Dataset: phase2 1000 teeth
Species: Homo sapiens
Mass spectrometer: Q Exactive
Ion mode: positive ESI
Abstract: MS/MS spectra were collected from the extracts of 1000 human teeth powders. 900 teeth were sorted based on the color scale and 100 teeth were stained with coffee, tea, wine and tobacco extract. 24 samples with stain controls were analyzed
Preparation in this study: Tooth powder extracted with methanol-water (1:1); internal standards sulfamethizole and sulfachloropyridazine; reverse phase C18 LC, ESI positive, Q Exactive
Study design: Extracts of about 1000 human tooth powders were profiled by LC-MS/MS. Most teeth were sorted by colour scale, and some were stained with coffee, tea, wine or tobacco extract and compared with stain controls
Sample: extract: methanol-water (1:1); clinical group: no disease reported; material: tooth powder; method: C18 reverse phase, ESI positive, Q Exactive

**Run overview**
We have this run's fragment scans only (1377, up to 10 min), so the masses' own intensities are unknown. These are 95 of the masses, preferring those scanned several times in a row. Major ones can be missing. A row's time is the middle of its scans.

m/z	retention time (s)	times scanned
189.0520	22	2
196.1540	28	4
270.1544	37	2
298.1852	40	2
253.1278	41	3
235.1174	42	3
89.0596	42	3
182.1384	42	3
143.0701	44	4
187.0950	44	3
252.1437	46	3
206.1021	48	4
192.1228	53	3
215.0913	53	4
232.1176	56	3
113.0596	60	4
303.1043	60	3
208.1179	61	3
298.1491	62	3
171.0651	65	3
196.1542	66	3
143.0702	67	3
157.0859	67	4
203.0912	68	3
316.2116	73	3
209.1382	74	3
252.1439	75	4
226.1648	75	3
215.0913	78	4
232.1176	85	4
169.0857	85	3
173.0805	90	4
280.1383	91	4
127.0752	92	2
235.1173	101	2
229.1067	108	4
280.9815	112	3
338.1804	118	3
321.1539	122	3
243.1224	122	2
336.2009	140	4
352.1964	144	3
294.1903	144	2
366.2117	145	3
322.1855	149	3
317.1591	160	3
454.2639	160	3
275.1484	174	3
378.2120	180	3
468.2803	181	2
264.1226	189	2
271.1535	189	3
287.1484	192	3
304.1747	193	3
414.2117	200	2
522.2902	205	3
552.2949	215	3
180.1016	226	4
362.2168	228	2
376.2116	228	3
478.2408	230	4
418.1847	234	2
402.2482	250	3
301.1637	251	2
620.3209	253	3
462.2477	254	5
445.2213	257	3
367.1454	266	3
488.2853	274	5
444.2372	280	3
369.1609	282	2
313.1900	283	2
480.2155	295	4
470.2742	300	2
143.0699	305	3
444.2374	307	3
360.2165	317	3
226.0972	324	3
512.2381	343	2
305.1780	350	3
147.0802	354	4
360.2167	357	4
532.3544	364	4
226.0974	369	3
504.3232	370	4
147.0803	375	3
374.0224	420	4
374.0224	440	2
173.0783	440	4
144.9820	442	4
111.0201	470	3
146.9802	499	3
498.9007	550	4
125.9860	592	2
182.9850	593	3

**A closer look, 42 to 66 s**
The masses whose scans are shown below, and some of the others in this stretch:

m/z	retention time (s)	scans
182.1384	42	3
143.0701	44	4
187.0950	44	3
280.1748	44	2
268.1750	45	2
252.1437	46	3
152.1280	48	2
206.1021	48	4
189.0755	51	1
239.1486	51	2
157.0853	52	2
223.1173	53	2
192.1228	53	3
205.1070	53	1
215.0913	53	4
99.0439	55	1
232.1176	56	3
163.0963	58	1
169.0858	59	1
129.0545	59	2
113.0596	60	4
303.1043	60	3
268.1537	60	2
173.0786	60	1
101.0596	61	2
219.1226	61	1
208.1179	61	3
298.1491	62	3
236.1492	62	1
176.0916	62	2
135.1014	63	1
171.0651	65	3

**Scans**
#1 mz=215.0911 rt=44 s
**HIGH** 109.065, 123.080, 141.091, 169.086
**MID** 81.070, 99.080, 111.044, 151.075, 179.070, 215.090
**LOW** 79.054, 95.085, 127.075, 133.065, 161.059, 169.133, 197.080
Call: Composition C10H15O5+; not identified further. Confidence 0.99.
Fragment ions: 215.090 C10H15O5+ (precursor); 179.070 C10H11O3+; 169.086 C9H13O3+; 151.075 C9H11O2+; 141.091 C8H13O2+; 123.080 C8H11O+; 111.044 C6H7O2+; 109.065 C7H9O+; 99.080 C6H11O+; 95.085 C7H11+; 81.070 C6H9+

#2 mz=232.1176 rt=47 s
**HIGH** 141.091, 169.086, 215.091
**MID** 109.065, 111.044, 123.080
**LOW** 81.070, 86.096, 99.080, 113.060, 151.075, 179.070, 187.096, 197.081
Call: Composition C10H18NO5+; not identified further. Confidence 1.00.
Fragment ions: 215.091 C10H15O5+; 169.086 C9H13O3+; 141.091 C8H13O2+; 123.080 C8H11O+; 111.044 C6H7O2+; 109.065 C7H9O+

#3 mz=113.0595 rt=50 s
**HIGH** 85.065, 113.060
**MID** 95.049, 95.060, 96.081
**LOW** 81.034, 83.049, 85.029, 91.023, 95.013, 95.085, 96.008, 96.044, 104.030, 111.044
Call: Likely formula C6H8O2 ([M+H]+, ion C6H9O2+). Confidence 0.90.
Possible structures for C6H8O2 [M+H]+ (probability): 3-Methyl-1,2-cyclopentanedione, CC1CCC(=O)C1=O, p=0.05; 4-methyl-2-oxopent-3-enal, CC(C)=CC(=O)C=O, p=0.05; 2-methylpent-2-enedial, CC(C=O)=CCC=O, p=0.03; something else, p=0.87
Fragment ions: 113.060 C6H9O2+ (precursor); 95.049 C6H7O+; 85.065 C5H9O+; 85.029 C4H5O2+; 83.049 C5H7O+; 81.034 C5H5O+

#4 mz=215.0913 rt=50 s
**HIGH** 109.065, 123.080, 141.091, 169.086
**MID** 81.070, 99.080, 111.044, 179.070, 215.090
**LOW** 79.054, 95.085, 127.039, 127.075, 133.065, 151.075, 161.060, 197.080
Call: Composition C10H15O5+; not identified further. Confidence 0.99.
Fragment ions: 215.090 C10H15O5+ (precursor); 179.070 C10H11O3+; 169.086 C9H13O3+; 151.075 C9H11O2+; 141.091 C8H13O2+; 123.080 C8H11O+; 111.044 C6H7O2+; 109.065 C7H9O+; 99.080 C6H11O+; 81.070 C6H9+

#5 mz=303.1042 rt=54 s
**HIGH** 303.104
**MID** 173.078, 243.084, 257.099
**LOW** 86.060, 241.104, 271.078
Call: Likely formula C11H20O8 ([M+Na]+, ion C11H20NaO8+). Confidence 0.99.
Fragment ions: 303.104 C11H20NaO8+ (precursor); 271.078 C10H16NaO7+; 257.099 C10H18NaO6+; 243.084 C9H16NaO6+; 241.104 C10H18NaO5+; 173.078 C6H14NaO4+

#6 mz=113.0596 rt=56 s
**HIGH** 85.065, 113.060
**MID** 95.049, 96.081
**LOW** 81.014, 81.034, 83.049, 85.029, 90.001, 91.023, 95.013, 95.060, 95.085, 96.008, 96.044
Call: Likely formula C6H8O2 ([M+H]+, ion C6H9O2+). Confidence 0.91.
Possible structures for C6H8O2 [M+H]+ (probability): 3-Methyl-1,2-cyclopentanedione, CC1CCC(=O)C1=O, p=0.05; 4-methyl-2-oxopent-3-enal, CC(C)=CC(=O)C=O, p=0.05; 2-methylpent-2-enedial, CC(C=O)=CCC=O, p=0.03; something else, p=0.87
Fragment ions: 113.060 C6H9O2+ (precursor); 95.049 C6H7O+; 85.065 C5H9O+; 85.029 C4H5O2+; 83.049 C5H7O+

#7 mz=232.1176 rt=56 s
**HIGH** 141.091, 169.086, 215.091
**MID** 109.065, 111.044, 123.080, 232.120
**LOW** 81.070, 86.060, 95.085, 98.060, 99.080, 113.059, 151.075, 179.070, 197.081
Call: Composition C10H18NO5+; not identified further. Confidence 1.00.
Fragment ions: 232.120 C10H18NO5+ (precursor); 215.091 C10H15O5+; 169.086 C9H13O3+; 141.091 C8H13O2+; 123.080 C8H11O+; 111.044 C6H7O2+; 109.065 C7H9O+

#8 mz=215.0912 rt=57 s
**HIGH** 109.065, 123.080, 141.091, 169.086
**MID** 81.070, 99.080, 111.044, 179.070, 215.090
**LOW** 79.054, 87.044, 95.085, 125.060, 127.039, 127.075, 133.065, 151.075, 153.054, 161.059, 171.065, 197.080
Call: Composition C10H15O5+; not identified further. Confidence 0.99.
Fragment ions: 215.090 C10H15O5+ (precursor); 179.070 C10H11O3+; 169.086 C9H13O3+; 151.075 C9H11O2+; 141.091 C8H13O2+; 125.060 C7H9O2+; 123.080 C8H11O+; 111.044 C6H7O2+; 109.065 C7H9O+; 99.080 C6H11O+; 81.070 C6H9+

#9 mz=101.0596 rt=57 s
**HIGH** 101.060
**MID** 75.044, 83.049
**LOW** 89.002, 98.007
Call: Likely formula C5H8O2 ([M+H]+, ion C5H9O2+). Confidence 0.93.
Possible structures for C5H8O2 [M+H]+ (probability): Coffee furanone, CC1OCCC1=O, p=0.04; Glutaraldehyde, O=CCCCC=O, p=0.04; Isopropenylacetic acid, C=C(C)CC(=O)O, p=0.03; something else, p=0.89
Fragment ions: 101.060 C5H9O2+ (precursor); 83.049 C5H7O+; 75.044 C3H7O2+

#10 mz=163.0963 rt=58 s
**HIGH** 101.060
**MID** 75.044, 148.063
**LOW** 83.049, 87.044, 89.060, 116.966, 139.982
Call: Likely formula C7H14O4 ([M+H]+, ion C7H15O4+). Confidence 0.92.
Possible structures for C7H14O4 [M+H]+ (probability): OCCOCC1COCCO1 (in silico), p=0.15; Oleandrose, COC(CC=O)C(O)C(C)O, p=0.03; 5-(2-hydroxyethoxy)pentanoic acid, O=C(O)CCCCOCCO, p=0.03; something else, p=0.79
Fragment ions: 101.060 C5H9O2+; 87.044 C4H7O2+; 75.044 C3H7O2+

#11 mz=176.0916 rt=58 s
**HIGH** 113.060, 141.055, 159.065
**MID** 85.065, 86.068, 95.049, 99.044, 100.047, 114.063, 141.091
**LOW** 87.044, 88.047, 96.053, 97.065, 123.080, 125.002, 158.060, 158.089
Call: Likely formula C7H10O4 ([M+NH4]+, ion C7H14NO4+). Confidence 0.96.
Fragment ions: 159.065 C7H11O4+; 141.055 C7H9O3+; 113.060 C6H9O2+; 99.044 C5H7O2+; 95.049 C6H7O+; 85.065 C5H9O+

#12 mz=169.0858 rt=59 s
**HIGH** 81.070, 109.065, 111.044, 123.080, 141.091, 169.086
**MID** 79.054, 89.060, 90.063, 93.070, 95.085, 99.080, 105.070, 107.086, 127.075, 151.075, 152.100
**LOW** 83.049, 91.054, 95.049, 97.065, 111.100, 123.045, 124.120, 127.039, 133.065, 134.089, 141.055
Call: Composition C9H13O3+; not identified further. Confidence 1.00.
Fragment ions: 169.086 C9H13O3+ (precursor); 151.075 C9H11O2+; 141.091 C8H13O2+; 127.075 C7H11O2+; 123.080 C8H11O+; 111.044 C6H7O2+; 109.065 C7H9O+; 107.086 C8H11+; 105.070 C8H9+; 99.080 C6H11O+; 95.085 C7H11+; 93.070 C7H9+; 89.060 C4H9O2+; 81.070 C6H9+; 79.054 C6H7+

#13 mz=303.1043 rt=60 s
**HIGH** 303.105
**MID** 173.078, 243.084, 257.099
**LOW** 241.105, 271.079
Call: Likely formula C11H20O8 ([M+Na]+, ion C11H20NaO8+). Confidence 0.99.
Fragment ions: 303.105 C11H20NaO8+ (precursor); 271.079 C10H16NaO7+; 257.099 C10H18NaO6+; 243.084 C9H16NaO6+; 241.105 C10H18NaO5+; 173.078 C6H14NaO4+

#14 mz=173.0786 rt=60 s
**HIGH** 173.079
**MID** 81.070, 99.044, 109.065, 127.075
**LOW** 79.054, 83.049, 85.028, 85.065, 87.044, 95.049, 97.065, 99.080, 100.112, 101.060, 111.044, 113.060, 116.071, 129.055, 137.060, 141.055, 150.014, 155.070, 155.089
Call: By mass alone: 101.060 C5H9O2+, 99.044 C5H7O2+.

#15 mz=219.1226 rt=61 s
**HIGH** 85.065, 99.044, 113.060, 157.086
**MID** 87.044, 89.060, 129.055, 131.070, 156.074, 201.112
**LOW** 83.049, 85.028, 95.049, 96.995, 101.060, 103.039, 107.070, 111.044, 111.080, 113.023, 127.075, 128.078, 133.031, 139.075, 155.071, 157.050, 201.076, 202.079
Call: Composition C10H19O5+; not identified further. Confidence 1.00.
Fragment ions: 201.112 C10H17O4+; 157.086 C8H13O3+; 131.070 C6H11O3+; 129.055 C6H9O3+; 113.060 C6H9O2+; 107.070 C4H11O3+; 99.044 C5H7O2+; 89.060 C4H9O2+; 87.044 C4H7O2+; 85.065 C5H9O+

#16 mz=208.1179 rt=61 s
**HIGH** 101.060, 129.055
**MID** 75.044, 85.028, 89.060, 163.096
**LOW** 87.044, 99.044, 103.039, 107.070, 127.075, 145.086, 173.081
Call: Composition C8H18NO5+; not identified further. Confidence 1.00.
Fragment ions: 173.081 C8H13O4+; 163.096 C7H15O4+; 145.086 C7H13O3+; 129.055 C6H9O3+; 101.060 C5H9O2+; 89.060 C4H9O2+; 85.028 C4H5O2+; 75.044 C3H7O2+

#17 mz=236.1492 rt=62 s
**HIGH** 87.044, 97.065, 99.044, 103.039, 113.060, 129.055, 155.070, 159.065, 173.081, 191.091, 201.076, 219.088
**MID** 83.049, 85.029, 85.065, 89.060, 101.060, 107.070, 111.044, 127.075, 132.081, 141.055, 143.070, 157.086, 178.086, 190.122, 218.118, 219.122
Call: Ion formula probably C10H22NO5+. Confidence 0.84.
Fragment ions: 219.122 C10H19O5+; 191.091 C8H15O5+; 173.081 C8H13O4+; 159.065 C7H11O4+; 157.086 C8H13O3+; 155.070 C8H11O3+; 143.070 C7H11O3+; 141.055 C7H9O3+; 132.081 C9H10N+; 129.055 C6H9O3+; 127.075 C7H11O2+; 113.060 C6H9O2+; 111.044 C6H7O2+; 107.070 C4H11O3+; 103.039 C4H7O3+; 101.060 C5H9O2+; 99.044 C5H7O2+; 97.065 C6H9O+; 89.060 C4H9O2+; 87.044 C4H7O2+; 85.065 C5H9O+; 85.029 C4H5O2+; 83.049 C5H7O+

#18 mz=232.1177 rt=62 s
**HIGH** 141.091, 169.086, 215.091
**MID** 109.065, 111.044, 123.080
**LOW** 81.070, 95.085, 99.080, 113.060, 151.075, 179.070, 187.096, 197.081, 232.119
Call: Composition C10H18NO5+; not identified further. Confidence 1.00.
Fragment ions: 232.119 C10H18NO5+ (precursor); 215.091 C10H15O5+; 179.070 C10H11O3+; 169.086 C9H13O3+; 141.091 C8H13O2+; 123.080 C8H11O+; 111.044 C6H7O2+; 109.065 C7H9O+

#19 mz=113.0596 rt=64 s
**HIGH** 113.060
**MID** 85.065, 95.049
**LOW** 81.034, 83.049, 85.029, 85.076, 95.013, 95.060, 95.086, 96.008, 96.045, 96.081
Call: Likely formula C6H8O2 ([M+H]+, ion C6H9O2+). Confidence 0.91.
Possible structures for C6H8O2 [M+H]+ (probability): 3-Methyl-1,2-cyclopentanedione, CC1CCC(=O)C1=O, p=0.05; 4-methyl-2-oxopent-3-enal, CC(C)=CC(=O)C=O, p=0.05; 2-methylpent-2-enedial, CC(C=O)=CCC=O, p=0.03; something else, p=0.87
Fragment ions: 113.060 C6H9O2+ (precursor); 95.049 C6H7O+; 85.065 C5H9O+; 85.029 C4H5O2+; 83.049 C5H7O+

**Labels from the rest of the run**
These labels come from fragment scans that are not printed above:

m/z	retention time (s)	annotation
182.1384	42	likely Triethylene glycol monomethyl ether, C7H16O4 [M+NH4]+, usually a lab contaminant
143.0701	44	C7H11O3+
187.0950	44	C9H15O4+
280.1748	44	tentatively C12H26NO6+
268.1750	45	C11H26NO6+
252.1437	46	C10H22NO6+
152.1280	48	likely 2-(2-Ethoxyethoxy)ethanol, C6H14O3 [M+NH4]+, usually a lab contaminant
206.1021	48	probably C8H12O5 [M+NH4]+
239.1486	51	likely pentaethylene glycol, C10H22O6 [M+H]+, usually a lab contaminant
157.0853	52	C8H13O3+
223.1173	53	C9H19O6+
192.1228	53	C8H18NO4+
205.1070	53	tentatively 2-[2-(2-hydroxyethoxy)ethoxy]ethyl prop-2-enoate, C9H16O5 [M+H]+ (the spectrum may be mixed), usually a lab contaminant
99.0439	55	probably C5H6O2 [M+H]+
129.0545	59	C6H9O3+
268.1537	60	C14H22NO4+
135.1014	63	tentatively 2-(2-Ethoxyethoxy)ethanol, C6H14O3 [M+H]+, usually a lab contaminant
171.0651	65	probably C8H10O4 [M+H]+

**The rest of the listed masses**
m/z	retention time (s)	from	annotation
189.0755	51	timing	probably [M+H]+ of the molecule that gives 206.1021 (C8H12O5)
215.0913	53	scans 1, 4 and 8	C10H15O5+
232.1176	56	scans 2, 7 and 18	C10H18NO5+
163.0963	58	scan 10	probably C7H14O4 [M+H]+
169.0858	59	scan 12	C9H13O3+
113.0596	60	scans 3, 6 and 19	probably C6H8O2 [M+H]+
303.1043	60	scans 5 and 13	probably C11H20O8 [M+Na]+
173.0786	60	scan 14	unassigned
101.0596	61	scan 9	probably C5H8O2 [M+H]+
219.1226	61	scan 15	C10H19O5+
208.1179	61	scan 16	C8H18NO5+
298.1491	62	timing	probably [M+NH4]+ of the molecule that gives 303.1043 (C11H20O8)
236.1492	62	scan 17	tentatively C10H22NO5+
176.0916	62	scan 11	probably C7H10O4 [M+NH4]+

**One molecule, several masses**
- At 48 s, 2 masses probably come from one molecule, C8H12O5: 206.1021 [M+NH4]+ and 189.0755 [M+H]+.
- At 60 s, 2 masses probably come from one molecule, C11H20O8: 303.1043 [M+Na]+ and 298.1491 [M+NH4]+.